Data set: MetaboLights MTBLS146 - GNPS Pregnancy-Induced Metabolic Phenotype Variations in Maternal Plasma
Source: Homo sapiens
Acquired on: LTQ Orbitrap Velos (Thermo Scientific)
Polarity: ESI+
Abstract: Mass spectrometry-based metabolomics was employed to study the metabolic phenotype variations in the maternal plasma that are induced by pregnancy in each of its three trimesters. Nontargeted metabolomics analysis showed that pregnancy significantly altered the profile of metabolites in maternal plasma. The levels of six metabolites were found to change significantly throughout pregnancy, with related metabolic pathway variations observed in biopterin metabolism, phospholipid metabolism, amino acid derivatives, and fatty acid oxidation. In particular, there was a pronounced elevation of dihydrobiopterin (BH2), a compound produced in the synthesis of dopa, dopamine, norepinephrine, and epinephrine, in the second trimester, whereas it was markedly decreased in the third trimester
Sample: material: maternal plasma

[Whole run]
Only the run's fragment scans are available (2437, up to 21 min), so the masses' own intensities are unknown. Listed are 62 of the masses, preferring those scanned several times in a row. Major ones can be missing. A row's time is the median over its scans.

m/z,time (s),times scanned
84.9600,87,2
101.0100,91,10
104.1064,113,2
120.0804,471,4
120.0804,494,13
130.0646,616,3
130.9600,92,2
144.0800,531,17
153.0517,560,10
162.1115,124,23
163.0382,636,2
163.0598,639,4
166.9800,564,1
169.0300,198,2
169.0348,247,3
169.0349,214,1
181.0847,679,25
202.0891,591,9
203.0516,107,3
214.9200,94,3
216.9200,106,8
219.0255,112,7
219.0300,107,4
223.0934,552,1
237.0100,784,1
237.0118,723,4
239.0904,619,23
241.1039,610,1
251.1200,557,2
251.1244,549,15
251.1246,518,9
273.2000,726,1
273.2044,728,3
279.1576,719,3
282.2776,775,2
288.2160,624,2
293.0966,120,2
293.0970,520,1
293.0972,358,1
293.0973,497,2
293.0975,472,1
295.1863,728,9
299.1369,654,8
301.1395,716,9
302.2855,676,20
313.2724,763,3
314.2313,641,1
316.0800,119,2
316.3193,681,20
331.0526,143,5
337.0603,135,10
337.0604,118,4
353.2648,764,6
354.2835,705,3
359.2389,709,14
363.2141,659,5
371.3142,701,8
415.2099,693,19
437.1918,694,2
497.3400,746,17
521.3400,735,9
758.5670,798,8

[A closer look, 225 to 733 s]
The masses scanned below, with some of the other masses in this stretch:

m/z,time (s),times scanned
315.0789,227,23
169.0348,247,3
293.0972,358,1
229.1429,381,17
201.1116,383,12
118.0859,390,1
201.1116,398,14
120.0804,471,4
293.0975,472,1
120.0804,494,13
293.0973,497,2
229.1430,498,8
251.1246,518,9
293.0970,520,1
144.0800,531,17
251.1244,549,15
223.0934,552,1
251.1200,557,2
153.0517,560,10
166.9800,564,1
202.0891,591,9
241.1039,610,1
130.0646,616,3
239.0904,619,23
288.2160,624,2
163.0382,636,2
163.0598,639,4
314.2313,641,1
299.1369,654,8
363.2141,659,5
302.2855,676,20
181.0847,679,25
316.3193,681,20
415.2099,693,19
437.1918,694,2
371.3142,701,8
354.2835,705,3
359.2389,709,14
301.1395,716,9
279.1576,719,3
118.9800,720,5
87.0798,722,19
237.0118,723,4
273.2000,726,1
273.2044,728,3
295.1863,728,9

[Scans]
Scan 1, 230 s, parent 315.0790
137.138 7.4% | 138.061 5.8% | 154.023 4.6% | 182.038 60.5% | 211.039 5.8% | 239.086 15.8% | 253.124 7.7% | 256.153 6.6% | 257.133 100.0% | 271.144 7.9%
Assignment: Ion formula probably C10H16N2NaO8+. This scan alone may not settle the call. Much of the strong signal is not assigned to this ion.

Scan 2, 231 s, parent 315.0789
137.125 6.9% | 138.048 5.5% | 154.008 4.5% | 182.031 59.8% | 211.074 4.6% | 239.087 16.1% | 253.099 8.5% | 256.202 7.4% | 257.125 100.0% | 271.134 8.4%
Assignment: Ion formula probably C10H16N2NaO8+. This scan alone may not settle the call. Much of the strong signal is not assigned to this ion.

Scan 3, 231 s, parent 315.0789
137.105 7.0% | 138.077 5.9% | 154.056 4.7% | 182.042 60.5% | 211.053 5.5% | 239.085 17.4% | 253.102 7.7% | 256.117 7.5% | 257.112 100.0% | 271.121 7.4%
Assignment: Ion formula probably C10H16N2NaO8+. This scan alone may not settle the call. Much of the strong signal is not assigned to this ion.

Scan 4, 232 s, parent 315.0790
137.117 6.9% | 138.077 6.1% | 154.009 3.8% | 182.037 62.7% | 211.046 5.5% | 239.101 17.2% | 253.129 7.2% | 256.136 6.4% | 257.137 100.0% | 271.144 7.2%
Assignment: The ion is C10H16N2NaO8+. This scan alone may not settle the call. Much of the strong signal is not assigned to this ion.

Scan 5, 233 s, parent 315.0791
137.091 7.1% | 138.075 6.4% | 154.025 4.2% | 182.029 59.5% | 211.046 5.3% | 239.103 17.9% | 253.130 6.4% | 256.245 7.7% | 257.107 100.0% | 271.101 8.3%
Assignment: The ion is C10H16N2NaO8+. This scan alone may not settle the call. Much of the strong signal is not assigned to this ion.

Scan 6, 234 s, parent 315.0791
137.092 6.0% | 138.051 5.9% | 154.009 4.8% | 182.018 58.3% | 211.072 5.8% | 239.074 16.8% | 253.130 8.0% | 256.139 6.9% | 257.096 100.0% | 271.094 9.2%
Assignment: The ion is C10H16N2NaO8+. This scan alone may not settle the call. Much of the strong signal is not assigned to this ion.

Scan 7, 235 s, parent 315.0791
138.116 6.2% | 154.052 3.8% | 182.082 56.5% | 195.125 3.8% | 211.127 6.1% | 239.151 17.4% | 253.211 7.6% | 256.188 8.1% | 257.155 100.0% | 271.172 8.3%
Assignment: Ion formula probably C10H16N2NaO8+. This scan alone may not settle the call. Much of the strong signal is not assigned to this ion.

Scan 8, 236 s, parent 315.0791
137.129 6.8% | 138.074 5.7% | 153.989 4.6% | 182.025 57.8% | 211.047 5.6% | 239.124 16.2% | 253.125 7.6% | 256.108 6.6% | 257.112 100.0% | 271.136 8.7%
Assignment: Ion formula probably C10H16N2NaO8+. This scan alone may not settle the call. Much of the strong signal is not assigned to this ion.

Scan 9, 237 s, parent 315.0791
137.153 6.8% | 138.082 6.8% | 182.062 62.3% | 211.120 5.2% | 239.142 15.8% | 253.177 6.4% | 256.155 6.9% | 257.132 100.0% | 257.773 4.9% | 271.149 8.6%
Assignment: Ion formula probably C10H16N2NaO8+. This scan alone may not settle the call. Much of the strong signal is not assigned to this ion.

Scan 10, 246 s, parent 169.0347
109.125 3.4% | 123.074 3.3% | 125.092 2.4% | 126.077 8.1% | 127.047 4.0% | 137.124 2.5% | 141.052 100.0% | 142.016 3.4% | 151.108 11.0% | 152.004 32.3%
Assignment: Ion formula probably C5H5N4O3+. This scan alone may not settle the call. Much of the strong signal is not assigned to this ion.

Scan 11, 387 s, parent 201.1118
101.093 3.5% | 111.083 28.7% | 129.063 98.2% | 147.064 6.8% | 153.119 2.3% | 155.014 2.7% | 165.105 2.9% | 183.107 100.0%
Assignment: Ion formula probably C10H17O4+. This scan alone may not settle the call. Much of the strong signal is not assigned to this ion.

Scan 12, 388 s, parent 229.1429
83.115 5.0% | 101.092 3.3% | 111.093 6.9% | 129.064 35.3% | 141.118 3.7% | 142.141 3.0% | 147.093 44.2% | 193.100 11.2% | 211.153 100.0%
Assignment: Ion formula probably C12H21O4+. This scan alone may not settle the call. Much of the strong signal is not assigned to this ion.

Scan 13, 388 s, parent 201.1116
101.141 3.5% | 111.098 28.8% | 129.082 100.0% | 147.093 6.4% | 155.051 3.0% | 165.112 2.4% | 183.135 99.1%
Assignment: Ion formula probably C10H17O4+. This scan alone may not settle the call. Much of the strong signal is not assigned to this ion.

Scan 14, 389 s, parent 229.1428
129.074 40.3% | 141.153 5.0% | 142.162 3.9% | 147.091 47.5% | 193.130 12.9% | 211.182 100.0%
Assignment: The ion is C12H21O4+. This scan alone may not settle the call. Much of the strong signal is not assigned to this ion.

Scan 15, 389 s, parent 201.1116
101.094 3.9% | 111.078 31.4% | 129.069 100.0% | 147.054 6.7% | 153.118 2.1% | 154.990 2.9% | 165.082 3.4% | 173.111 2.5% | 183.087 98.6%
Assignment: Ion formula probably C10H17O4+. This scan alone may not settle the call. Much of the strong signal is not assigned to this ion.

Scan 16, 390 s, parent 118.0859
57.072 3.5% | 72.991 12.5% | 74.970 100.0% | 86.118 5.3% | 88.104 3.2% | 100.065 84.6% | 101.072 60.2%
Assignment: Ion formula probably C5H12NO2+. This scan alone may not settle the call. Much of the strong signal is not assigned to this ion.

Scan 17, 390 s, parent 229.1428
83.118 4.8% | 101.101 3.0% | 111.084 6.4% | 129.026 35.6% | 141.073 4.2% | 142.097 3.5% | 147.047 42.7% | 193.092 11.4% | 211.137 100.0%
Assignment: The ion is C12H21O4+. This scan alone may not settle the call. Much of the strong signal is not assigned to this ion.

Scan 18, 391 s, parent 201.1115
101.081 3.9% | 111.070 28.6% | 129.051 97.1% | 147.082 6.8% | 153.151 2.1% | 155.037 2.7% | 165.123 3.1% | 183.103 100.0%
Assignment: Ion formula probably C10H17O4+. This scan alone may not settle the call. Much of the strong signal is not assigned to this ion.

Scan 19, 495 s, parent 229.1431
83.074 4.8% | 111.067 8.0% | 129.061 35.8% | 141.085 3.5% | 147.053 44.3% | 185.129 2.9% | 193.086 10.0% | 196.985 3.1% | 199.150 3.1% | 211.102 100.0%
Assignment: The ion is C12H21O4+. This scan alone may not settle the call. Much of the strong signal is not assigned to this ion.

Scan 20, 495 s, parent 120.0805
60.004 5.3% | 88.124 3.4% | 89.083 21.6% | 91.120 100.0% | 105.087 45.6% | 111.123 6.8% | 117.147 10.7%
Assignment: Ion formula probably C8H10N+. This scan alone may not settle the call. Much of the strong signal is not assigned to this ion.

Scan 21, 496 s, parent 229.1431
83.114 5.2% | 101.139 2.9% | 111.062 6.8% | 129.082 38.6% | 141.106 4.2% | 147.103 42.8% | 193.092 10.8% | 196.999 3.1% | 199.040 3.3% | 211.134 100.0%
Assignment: Ion formula probably C12H21O4+. This scan alone may not settle the call.
Assigned peaks:
211.134 C12H19O3+ (H2O lost)
147.103 C7H15O3+ (C5H6O lost)

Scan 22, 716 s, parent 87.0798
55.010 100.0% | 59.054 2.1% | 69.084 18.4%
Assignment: Ion formula probably C5H11O+. This scan alone may not settle the call. Much of the strong signal is not assigned to this ion.

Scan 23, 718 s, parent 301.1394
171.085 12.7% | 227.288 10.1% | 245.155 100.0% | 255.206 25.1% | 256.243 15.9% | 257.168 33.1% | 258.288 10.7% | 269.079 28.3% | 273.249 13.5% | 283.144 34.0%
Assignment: The ion is C16H22NaO4+. Another ion of the same compound would help confirm this. Much of the strong signal is not assigned to this ion.

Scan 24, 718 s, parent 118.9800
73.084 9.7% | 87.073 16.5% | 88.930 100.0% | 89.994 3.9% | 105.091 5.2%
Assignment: Reads as inorganic or metal-containing ion. This scan alone may not settle the call.

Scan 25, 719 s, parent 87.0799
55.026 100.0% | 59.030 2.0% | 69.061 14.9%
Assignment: The ion is C5H11O+. This scan alone may not settle the call. Much of the strong signal is not assigned to this ion.

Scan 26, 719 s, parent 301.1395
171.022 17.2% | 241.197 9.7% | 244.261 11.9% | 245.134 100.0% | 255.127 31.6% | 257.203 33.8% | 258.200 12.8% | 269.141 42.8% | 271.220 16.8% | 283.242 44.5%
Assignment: Ion formula probably C16H22NaO4+. Another ion of the same compound would help confirm this. Much of the strong signal is not assigned to this ion.

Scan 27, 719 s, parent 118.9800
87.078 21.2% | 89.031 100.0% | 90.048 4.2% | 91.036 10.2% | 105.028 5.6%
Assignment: Reads as inorganic or metal-containing ion. This scan alone may not settle the call.

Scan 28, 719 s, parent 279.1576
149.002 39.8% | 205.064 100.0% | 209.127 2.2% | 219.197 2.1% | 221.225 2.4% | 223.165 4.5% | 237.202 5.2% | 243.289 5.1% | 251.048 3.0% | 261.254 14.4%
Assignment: The ion is C16H23O4+. This scan alone may not settle the call. Much of the strong signal is not assigned to this ion.

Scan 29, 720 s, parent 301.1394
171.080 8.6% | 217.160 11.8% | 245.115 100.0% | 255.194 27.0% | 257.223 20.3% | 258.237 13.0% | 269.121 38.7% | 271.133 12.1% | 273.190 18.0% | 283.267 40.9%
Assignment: Ion formula probably C16H22NaO4+. Another ion of the same compound would help confirm this. Much of the strong signal is not assigned to this ion.

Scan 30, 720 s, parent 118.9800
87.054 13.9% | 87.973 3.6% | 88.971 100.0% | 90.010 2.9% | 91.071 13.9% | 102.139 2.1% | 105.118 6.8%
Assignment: Reads as inorganic or metal-containing ion. This scan alone may not settle the call.

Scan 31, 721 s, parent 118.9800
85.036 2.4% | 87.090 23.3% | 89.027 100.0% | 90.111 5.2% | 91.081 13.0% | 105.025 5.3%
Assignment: Reads as inorganic or metal-containing ion. This scan alone may not settle the call.

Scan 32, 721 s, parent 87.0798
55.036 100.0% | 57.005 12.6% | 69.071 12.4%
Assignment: The ion is C5H11O+. This scan alone may not settle the call. Much of the strong signal is not assigned to this ion.

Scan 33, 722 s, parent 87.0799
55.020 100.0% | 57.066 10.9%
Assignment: Ion formula probably C5H11O+. This scan alone may not settle the call. Much of the strong signal is not assigned to this ion.

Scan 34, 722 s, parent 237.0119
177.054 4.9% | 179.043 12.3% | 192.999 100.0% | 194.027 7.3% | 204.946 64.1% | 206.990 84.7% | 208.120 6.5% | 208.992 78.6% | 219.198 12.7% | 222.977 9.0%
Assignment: Reads as inorganic or metal-containing ion. This scan alone may not settle the call.

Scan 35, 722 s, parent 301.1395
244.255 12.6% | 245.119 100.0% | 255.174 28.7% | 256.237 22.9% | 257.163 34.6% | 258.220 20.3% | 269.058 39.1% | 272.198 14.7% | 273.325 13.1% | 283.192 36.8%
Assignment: Ion formula probably C16H22NaO4+. Another ion of the same compound would help confirm this. Much of the strong signal is not assigned to this ion.

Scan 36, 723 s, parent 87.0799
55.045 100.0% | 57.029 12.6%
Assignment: Ion formula probably C5H11O+. This scan alone may not settle the call. Much of the strong signal is not assigned to this ion.

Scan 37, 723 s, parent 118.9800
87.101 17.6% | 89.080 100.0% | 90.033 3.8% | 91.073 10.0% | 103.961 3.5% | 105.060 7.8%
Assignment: Reads as inorganic or metal-containing ion. This scan alone may not settle the call.

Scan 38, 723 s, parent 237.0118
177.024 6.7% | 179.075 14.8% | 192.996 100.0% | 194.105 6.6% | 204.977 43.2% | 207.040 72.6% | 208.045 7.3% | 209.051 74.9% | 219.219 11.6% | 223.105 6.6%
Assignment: Reads as inorganic or metal-containing ion. This scan alone may not settle the call.

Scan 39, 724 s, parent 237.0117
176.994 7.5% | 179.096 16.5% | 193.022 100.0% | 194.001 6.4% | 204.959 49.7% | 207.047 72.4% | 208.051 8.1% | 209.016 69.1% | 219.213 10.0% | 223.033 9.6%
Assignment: Reads as inorganic or metal-containing ion. This scan alone may not settle the call.

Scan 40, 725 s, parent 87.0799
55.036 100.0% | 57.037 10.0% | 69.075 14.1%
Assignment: Ion formula probably C5H11O+. This scan alone may not settle the call. Much of the strong signal is not assigned to this ion.

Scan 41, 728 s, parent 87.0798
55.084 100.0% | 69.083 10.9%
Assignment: Ion formula probably C5H11O+. This scan alone may not settle the call. Much of the strong signal is not assigned to this ion.

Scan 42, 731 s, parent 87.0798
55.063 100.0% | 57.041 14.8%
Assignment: Ion formula probably C5H11O+. This scan alone may not settle the call. Much of the strong signal is not assigned to this ion.

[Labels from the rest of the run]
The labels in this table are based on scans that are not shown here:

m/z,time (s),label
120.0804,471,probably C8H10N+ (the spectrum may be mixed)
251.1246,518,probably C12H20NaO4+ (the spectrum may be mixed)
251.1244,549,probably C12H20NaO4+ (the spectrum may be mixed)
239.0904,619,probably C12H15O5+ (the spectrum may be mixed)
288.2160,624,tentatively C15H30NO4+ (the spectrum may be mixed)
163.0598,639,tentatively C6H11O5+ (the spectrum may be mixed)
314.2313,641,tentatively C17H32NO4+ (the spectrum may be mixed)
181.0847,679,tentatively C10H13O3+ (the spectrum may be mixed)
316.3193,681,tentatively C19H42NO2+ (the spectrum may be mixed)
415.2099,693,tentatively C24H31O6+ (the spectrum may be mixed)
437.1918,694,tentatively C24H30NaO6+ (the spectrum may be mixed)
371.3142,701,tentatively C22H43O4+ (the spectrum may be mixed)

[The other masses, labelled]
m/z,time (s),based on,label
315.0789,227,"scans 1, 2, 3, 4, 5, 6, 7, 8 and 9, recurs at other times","tentatively C10H16N2NaO8+ (the spectrum may be mixed) (perhaps background, or a peak's tail)"
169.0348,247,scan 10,tentatively C5H5N4O3+ (the spectrum may be mixed)
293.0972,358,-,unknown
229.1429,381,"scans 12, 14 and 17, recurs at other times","tentatively C12H21O4+ (the spectrum may be mixed) (perhaps background, or a peak's tail)"
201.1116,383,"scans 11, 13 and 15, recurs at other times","tentatively C10H17O4+ (the spectrum may be mixed) (perhaps background, or a peak's tail)"
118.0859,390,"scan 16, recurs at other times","tentatively C5H12NO2+ (the spectrum may be mixed) (perhaps background, or a peak's tail)"
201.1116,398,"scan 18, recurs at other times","tentatively C10H17O4+ (the spectrum may be mixed) (perhaps background, or a peak's tail)"
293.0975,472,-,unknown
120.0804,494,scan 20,tentatively C8H10N+ (the spectrum may be mixed)
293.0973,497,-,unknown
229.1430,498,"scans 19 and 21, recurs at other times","probably C12H21O4+ (the spectrum may be mixed) (perhaps background, or a peak's tail)"
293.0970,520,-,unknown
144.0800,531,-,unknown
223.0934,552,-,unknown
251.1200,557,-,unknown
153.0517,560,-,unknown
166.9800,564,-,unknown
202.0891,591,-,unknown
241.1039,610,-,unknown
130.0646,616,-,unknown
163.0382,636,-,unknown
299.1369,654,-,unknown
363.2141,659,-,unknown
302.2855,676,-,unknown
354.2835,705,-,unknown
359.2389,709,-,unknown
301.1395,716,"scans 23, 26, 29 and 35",probably C16H22NaO4+ (the spectrum may be mixed)
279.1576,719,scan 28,probably C16H23O4+ (the spectrum may be mixed)
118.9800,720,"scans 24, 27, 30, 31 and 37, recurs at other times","probably an inorganic or metal-containing ion (perhaps background, or a peak's tail)"
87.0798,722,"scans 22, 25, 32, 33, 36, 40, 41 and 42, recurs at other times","tentatively C5H11O+ (the spectrum may be mixed) (perhaps background, or a peak's tail)"
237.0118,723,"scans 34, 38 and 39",probably an inorganic or metal-containing ion
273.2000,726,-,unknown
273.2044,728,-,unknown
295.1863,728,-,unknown